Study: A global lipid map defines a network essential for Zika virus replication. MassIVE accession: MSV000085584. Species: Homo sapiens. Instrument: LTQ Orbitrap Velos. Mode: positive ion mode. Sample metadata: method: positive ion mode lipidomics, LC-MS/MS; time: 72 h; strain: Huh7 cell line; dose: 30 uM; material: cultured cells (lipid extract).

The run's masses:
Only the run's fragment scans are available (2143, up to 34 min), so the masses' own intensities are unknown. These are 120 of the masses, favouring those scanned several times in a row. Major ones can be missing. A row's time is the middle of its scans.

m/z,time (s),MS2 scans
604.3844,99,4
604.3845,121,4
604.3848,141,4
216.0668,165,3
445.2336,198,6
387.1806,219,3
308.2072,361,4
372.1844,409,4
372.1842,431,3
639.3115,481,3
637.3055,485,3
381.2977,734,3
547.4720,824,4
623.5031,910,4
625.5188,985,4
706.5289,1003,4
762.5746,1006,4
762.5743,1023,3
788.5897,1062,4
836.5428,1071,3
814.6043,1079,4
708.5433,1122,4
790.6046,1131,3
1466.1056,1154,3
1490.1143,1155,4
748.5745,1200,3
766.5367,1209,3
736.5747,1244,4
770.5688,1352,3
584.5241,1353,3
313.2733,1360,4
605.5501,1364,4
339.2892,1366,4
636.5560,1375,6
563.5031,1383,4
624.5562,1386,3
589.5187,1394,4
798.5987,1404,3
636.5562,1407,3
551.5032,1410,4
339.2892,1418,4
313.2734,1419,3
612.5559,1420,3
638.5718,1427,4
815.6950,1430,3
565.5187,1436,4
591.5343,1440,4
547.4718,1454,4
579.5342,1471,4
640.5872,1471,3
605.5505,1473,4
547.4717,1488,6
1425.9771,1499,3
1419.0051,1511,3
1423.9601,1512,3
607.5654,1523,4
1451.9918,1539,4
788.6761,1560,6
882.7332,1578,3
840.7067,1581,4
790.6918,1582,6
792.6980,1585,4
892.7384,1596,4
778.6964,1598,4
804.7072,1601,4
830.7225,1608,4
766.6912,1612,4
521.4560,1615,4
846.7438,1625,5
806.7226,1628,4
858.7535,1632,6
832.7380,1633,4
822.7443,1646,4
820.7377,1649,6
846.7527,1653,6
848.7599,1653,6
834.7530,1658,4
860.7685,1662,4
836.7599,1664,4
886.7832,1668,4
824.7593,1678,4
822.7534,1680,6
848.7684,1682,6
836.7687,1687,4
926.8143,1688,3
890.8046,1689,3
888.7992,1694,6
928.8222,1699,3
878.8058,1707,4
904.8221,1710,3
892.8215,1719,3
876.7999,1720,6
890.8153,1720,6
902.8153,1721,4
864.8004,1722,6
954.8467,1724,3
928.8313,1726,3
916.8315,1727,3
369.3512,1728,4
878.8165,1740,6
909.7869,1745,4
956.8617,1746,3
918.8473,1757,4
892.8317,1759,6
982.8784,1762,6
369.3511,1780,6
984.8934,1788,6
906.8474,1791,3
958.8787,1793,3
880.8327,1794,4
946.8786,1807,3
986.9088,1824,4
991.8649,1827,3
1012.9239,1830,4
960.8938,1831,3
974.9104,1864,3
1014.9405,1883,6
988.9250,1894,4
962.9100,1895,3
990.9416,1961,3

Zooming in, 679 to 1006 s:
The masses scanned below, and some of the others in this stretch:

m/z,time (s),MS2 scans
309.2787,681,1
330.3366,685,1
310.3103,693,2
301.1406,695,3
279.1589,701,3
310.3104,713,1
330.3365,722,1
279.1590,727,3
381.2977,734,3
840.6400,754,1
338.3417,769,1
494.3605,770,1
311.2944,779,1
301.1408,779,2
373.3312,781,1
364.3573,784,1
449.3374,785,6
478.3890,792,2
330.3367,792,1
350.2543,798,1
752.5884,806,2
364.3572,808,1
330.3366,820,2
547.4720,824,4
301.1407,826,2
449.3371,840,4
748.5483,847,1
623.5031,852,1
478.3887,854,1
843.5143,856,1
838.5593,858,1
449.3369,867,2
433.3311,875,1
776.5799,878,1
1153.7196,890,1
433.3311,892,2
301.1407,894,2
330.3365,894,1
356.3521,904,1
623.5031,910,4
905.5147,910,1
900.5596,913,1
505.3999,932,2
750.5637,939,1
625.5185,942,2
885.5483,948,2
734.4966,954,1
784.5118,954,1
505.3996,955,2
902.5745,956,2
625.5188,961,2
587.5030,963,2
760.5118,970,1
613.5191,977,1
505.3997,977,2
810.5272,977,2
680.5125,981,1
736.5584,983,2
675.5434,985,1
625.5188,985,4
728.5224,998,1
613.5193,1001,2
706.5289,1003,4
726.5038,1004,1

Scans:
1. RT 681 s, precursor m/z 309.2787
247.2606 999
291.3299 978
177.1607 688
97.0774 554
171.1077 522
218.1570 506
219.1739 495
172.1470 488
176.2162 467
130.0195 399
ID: Tentative composition C20H37O2+. Some main peaks are unassigned, so the spectrum may be mixed.

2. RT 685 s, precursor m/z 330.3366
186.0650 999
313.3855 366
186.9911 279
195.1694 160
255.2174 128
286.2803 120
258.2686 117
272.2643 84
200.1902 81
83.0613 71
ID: Tentative composition C20H44NO2+.

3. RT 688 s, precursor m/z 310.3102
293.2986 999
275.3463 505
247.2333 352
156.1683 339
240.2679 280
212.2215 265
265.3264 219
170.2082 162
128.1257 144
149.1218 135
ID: Tentative composition C20H40NO+. Some main peaks are unassigned, so the spectrum may be mixed.

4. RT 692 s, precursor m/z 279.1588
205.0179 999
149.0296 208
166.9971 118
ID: Tentative composition C16H23O4+. Some main peaks are unassigned, so the spectrum may be mixed.

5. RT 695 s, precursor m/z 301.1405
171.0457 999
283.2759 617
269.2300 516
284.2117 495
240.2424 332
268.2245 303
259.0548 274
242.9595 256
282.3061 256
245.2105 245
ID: Ion formula C16H22NaO4+; adduct and structure open. A better scan would help confirm this. Some main peaks are unassigned, so the spectrum may be mixed.

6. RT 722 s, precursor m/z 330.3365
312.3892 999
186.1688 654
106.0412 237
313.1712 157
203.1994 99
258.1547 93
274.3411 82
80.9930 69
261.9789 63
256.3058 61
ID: Tentative composition C20H44NO2+. Some main peaks are unassigned, so the spectrum may be mixed.

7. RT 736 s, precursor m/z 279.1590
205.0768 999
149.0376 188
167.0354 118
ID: Ion formula C16H23O4+; adduct and structure open. A better scan would help confirm this. Some main peaks are unassigned, so the spectrum may be mixed.

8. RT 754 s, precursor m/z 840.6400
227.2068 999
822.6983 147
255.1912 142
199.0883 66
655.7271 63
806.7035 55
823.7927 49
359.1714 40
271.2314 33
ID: Ion formula C44H90NO13+; adduct and structure open. A better scan would help confirm this. Some main peaks are unassigned, so the spectrum may be mixed.

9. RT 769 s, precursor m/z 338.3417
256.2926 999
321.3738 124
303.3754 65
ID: Ion formula C22H44NO+; adduct and structure open. A better scan would help confirm this. Some main peaks are unassigned, so the spectrum may be mixed.

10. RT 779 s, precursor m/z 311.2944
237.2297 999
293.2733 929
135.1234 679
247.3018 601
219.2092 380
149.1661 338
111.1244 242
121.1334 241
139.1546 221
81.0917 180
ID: Tentative composition C20H39O2+. A better scan would help confirm this. Some main peaks are unassigned, so the spectrum may be mixed.

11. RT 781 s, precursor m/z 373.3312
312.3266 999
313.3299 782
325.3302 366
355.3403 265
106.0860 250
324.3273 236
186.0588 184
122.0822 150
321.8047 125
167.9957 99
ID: Ion formula C22H45O4+; adduct and structure open. A better scan would help confirm this.

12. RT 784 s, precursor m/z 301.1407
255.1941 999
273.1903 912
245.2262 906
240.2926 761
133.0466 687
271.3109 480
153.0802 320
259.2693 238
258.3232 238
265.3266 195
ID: Ion formula C16H22NaO4+; adduct and structure open. This ion alone may not settle the call.

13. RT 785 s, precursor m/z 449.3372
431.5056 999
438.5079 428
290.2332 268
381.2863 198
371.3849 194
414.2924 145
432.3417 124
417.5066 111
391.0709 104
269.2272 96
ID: Tentative composition C26H45N2O4+. A better scan would help confirm this. Some main peaks are unassigned, so the spectrum may be mixed.

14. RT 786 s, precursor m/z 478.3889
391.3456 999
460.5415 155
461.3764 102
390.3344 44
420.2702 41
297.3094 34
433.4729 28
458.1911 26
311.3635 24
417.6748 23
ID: Tentative composition C29H52NO4+.
Peak assignments:
391.3456: C25H45NO2+•

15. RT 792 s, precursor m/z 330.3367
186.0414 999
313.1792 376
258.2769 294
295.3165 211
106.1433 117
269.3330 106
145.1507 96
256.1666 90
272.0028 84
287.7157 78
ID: Tentative composition C20H44NO2+. Some main peaks are unassigned, so the spectrum may be mixed.

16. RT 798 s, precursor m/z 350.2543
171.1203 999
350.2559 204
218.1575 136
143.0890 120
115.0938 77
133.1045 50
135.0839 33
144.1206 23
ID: Formula candidates: C18H40NOS2+, score 0.20. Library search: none.

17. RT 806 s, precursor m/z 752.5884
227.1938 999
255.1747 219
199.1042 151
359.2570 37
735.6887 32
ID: Ion formula C40H82NO11+; adduct and structure open. A better scan would help confirm this. Some main peaks are unassigned, so the spectrum may be mixed.

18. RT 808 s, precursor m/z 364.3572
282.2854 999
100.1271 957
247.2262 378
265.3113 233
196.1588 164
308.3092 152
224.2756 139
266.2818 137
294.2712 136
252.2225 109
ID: Tentative composition C24H46NO+. A better scan would help confirm this. Some main peaks are unassigned, so the spectrum may be mixed.

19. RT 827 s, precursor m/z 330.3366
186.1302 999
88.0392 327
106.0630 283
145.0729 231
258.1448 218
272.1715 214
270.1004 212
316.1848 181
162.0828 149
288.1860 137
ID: Tentative composition C20H44NO2+. Some main peaks are unassigned, so the spectrum may be mixed.

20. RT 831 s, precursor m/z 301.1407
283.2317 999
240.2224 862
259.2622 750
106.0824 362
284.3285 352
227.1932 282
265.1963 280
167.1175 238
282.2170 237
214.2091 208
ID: Ion formula C16H22NaO4+; adduct and structure open. This ion alone may not settle the call.

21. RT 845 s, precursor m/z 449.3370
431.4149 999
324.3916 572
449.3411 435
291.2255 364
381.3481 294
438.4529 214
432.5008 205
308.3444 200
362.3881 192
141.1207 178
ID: Tentative composition C26H45N2O4+. A better scan would help confirm this. Some main peaks are unassigned, so the spectrum may be mixed.

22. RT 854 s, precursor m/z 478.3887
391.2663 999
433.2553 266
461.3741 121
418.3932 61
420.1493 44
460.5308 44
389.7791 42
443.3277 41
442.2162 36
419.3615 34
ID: Tentative composition C29H52NO4+. A better scan would help confirm this. Some main peaks are unassigned, so the spectrum may be mixed.

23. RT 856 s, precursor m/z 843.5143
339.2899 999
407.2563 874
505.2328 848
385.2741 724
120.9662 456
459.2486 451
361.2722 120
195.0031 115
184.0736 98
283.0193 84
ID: Tentative composition C46H77NaO10P+.
Peak assignments:
505.2328: C25H39NaO7P+
459.2486: C21H41NaO7P+
385.2741: C25H37O3+
361.2722: C21H38NaO3+
339.2899: C21H39O3+
283.0193: C6H13NaO9P+
195.0031: C3H9NaO6P+

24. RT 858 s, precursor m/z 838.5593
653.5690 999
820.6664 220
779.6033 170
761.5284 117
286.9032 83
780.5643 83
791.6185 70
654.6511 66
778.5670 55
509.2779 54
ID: Tentative composition C46H81NO10P+. Likely class: Glycerophospholipids. This ion alone may not settle the call.

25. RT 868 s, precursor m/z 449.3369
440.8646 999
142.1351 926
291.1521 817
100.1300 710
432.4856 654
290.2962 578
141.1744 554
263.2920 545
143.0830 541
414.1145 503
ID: Tentative composition C26H45N2O4+. A better scan would help confirm this. Some main peaks are unassigned, so the spectrum may be mixed.

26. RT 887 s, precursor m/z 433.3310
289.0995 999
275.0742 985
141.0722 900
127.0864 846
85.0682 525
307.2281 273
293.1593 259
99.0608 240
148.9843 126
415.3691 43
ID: Tentative composition C27H45O4+. A better scan would help confirm this. Some main peaks are unassigned, so the spectrum may be mixed.

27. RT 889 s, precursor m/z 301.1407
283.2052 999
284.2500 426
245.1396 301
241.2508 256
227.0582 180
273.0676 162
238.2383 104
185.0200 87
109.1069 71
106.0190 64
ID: Ion formula C16H22NaO4+; adduct and structure open. This ion alone may not settle the call. Some main peaks are unassigned, so the spectrum may be mixed.

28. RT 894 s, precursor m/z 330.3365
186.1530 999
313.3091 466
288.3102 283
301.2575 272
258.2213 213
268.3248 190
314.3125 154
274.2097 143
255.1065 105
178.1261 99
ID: Ion formula C20H44NO2+; adduct and structure open. Some main peaks are unassigned, so the spectrum may be mixed.

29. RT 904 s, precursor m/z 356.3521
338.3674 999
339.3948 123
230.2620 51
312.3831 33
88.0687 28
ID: Ion formula C22H46NO2+; adduct and structure open.

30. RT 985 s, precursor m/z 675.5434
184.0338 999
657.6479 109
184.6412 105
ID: Tentative composition C37H76N2O6P+. This ion alone may not settle the call. Some main peaks are unassigned, so the spectrum may be mixed.

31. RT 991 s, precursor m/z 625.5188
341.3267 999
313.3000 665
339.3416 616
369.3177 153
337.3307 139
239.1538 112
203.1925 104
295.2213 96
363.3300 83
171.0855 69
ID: Ion formula C41H69O4+; adduct and structure open. A better scan would help confirm this. Some main peaks are unassigned, so the spectrum may be mixed.

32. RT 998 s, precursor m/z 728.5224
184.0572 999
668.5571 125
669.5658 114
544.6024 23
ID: Tentative composition C40H75NO8P+. A better scan would help confirm this.

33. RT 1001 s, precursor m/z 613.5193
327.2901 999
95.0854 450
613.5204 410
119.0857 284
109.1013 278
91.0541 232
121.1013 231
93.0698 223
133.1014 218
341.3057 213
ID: Tentative composition C40H69O4+.
Peak assignments:
613.5204: C40H69O4+ (precursor)
341.3057: C21H41O3+
327.2901: C20H39O3+
133.1014: C10H13+
121.1013: C9H13+
119.0857: C9H11+
109.1013: C8H13+
95.0854: C7H11+
93.0698: C7H9+
91.0541: C7H7+

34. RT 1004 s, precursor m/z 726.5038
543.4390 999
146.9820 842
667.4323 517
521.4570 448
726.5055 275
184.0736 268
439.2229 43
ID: Ion C38H74NNaO8P+, likely [M+Na]+ of C38H74NO8P; structure open. Likely class: Glycerophospholipids.
Peak assignments:
726.5055: C38H74NNaO8P+ (precursor)
667.4323: C35H65NaO8P+ (loss of C3H9N)
521.4570: C33H61O4+
439.2229: C21H37NaO6P+
146.9820: C2H5NaO4P+

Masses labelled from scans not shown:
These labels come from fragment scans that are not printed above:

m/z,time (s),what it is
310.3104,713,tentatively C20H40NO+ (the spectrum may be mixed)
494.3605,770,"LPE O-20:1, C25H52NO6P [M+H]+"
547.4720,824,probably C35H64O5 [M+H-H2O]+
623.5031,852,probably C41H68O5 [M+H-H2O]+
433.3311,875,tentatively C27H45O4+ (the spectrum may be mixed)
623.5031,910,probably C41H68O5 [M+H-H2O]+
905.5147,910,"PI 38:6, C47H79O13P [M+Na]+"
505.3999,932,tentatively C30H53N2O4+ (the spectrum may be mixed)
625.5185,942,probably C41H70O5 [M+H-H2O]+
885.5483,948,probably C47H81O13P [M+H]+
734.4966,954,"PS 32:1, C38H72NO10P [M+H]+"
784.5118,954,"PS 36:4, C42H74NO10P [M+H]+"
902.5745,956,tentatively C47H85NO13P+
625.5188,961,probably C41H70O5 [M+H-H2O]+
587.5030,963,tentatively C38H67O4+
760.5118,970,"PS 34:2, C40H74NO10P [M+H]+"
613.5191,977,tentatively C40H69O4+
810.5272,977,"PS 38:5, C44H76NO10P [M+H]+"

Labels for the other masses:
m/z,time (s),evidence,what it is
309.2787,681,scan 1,tentatively C20H37O2+ (the spectrum may be mixed)
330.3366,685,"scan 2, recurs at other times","tentatively C20H44NO2+ (perhaps background, or a peak's tail)"
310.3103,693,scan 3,tentatively C20H40NO+ (the spectrum may be mixed)
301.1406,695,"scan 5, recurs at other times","probably C16H22NaO4+ (the spectrum may be mixed) (perhaps background, or a peak's tail)"
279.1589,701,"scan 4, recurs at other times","tentatively C16H23O4+ (the spectrum may be mixed) (perhaps background, or a peak's tail)"
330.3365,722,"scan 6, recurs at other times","tentatively C20H44NO2+ (the spectrum may be mixed) (perhaps background, or a peak's tail)"
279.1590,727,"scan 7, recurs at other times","probably C16H23O4+ (the spectrum may be mixed) (perhaps background, or a peak's tail)"
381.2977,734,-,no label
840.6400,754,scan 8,probably C44H90NO13+ (the spectrum may be mixed)
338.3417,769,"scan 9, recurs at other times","probably C22H44NO+ (the spectrum may be mixed) (perhaps background, or a peak's tail)"
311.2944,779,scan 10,tentatively C20H39O2+ (the spectrum may be mixed)
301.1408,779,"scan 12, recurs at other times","probably C16H22NaO4+ (perhaps background, or a peak's tail)"
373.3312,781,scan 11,probably C22H45O4+
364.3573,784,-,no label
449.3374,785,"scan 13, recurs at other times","tentatively C26H45N2O4+ (the spectrum may be mixed) (perhaps background, or a peak's tail)"
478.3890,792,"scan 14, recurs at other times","tentatively C29H52NO4+ (perhaps background, or a peak's tail)"
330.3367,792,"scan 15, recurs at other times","tentatively C20H44NO2+ (the spectrum may be mixed) (perhaps background, or a peak's tail)"
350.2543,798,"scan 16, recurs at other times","no label (perhaps background, or a peak's tail)"
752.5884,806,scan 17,probably C40H82NO11+ (the spectrum may be mixed)
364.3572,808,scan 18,tentatively C24H46NO+ (the spectrum may be mixed)
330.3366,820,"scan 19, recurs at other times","tentatively C20H44NO2+ (the spectrum may be mixed) (perhaps background, or a peak's tail)"
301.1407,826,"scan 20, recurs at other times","probably C16H22NaO4+ (perhaps background, or a peak's tail)"
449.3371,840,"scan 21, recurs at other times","tentatively C26H45N2O4+ (the spectrum may be mixed) (perhaps background, or a peak's tail)"
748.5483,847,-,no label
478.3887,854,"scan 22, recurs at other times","tentatively C29H52NO4+ (the spectrum may be mixed) (perhaps background, or a peak's tail)"
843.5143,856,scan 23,tentatively C46H77NaO10P+
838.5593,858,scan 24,tentatively C46H81NO10P+
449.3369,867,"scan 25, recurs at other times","tentatively C26H45N2O4+ (the spectrum may be mixed) (perhaps background, or a peak's tail)"
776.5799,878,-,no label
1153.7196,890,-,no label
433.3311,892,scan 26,tentatively C27H45O4+ (the spectrum may be mixed)
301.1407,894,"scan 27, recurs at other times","probably C16H22NaO4+ (the spectrum may be mixed) (perhaps background, or a peak's tail)"
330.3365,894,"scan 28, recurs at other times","probably C20H44NO2+ (the spectrum may be mixed) (perhaps background, or a peak's tail)"
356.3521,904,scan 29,probably C22H46NO2+
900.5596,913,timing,probably [M+NH4]+ of the molecule that gives 905.5147 (PI 38:6)
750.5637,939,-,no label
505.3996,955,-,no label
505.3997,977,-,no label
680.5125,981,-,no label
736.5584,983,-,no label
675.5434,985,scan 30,tentatively C37H76N2O6P+ (the spectrum may be mixed)
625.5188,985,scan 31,probably C41H69O4+ (the spectrum may be mixed)
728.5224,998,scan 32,tentatively C40H75NO8P+
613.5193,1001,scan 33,tentatively C40H69O4+
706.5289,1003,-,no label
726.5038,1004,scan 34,probably C38H74NO8P [M+Na]+

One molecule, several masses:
- At 910 s, 2 masses probably come from one molecule, PI 38:6 (C47H79O13P): 905.5147 [M+Na]+ and 900.5596 [M+NH4]+.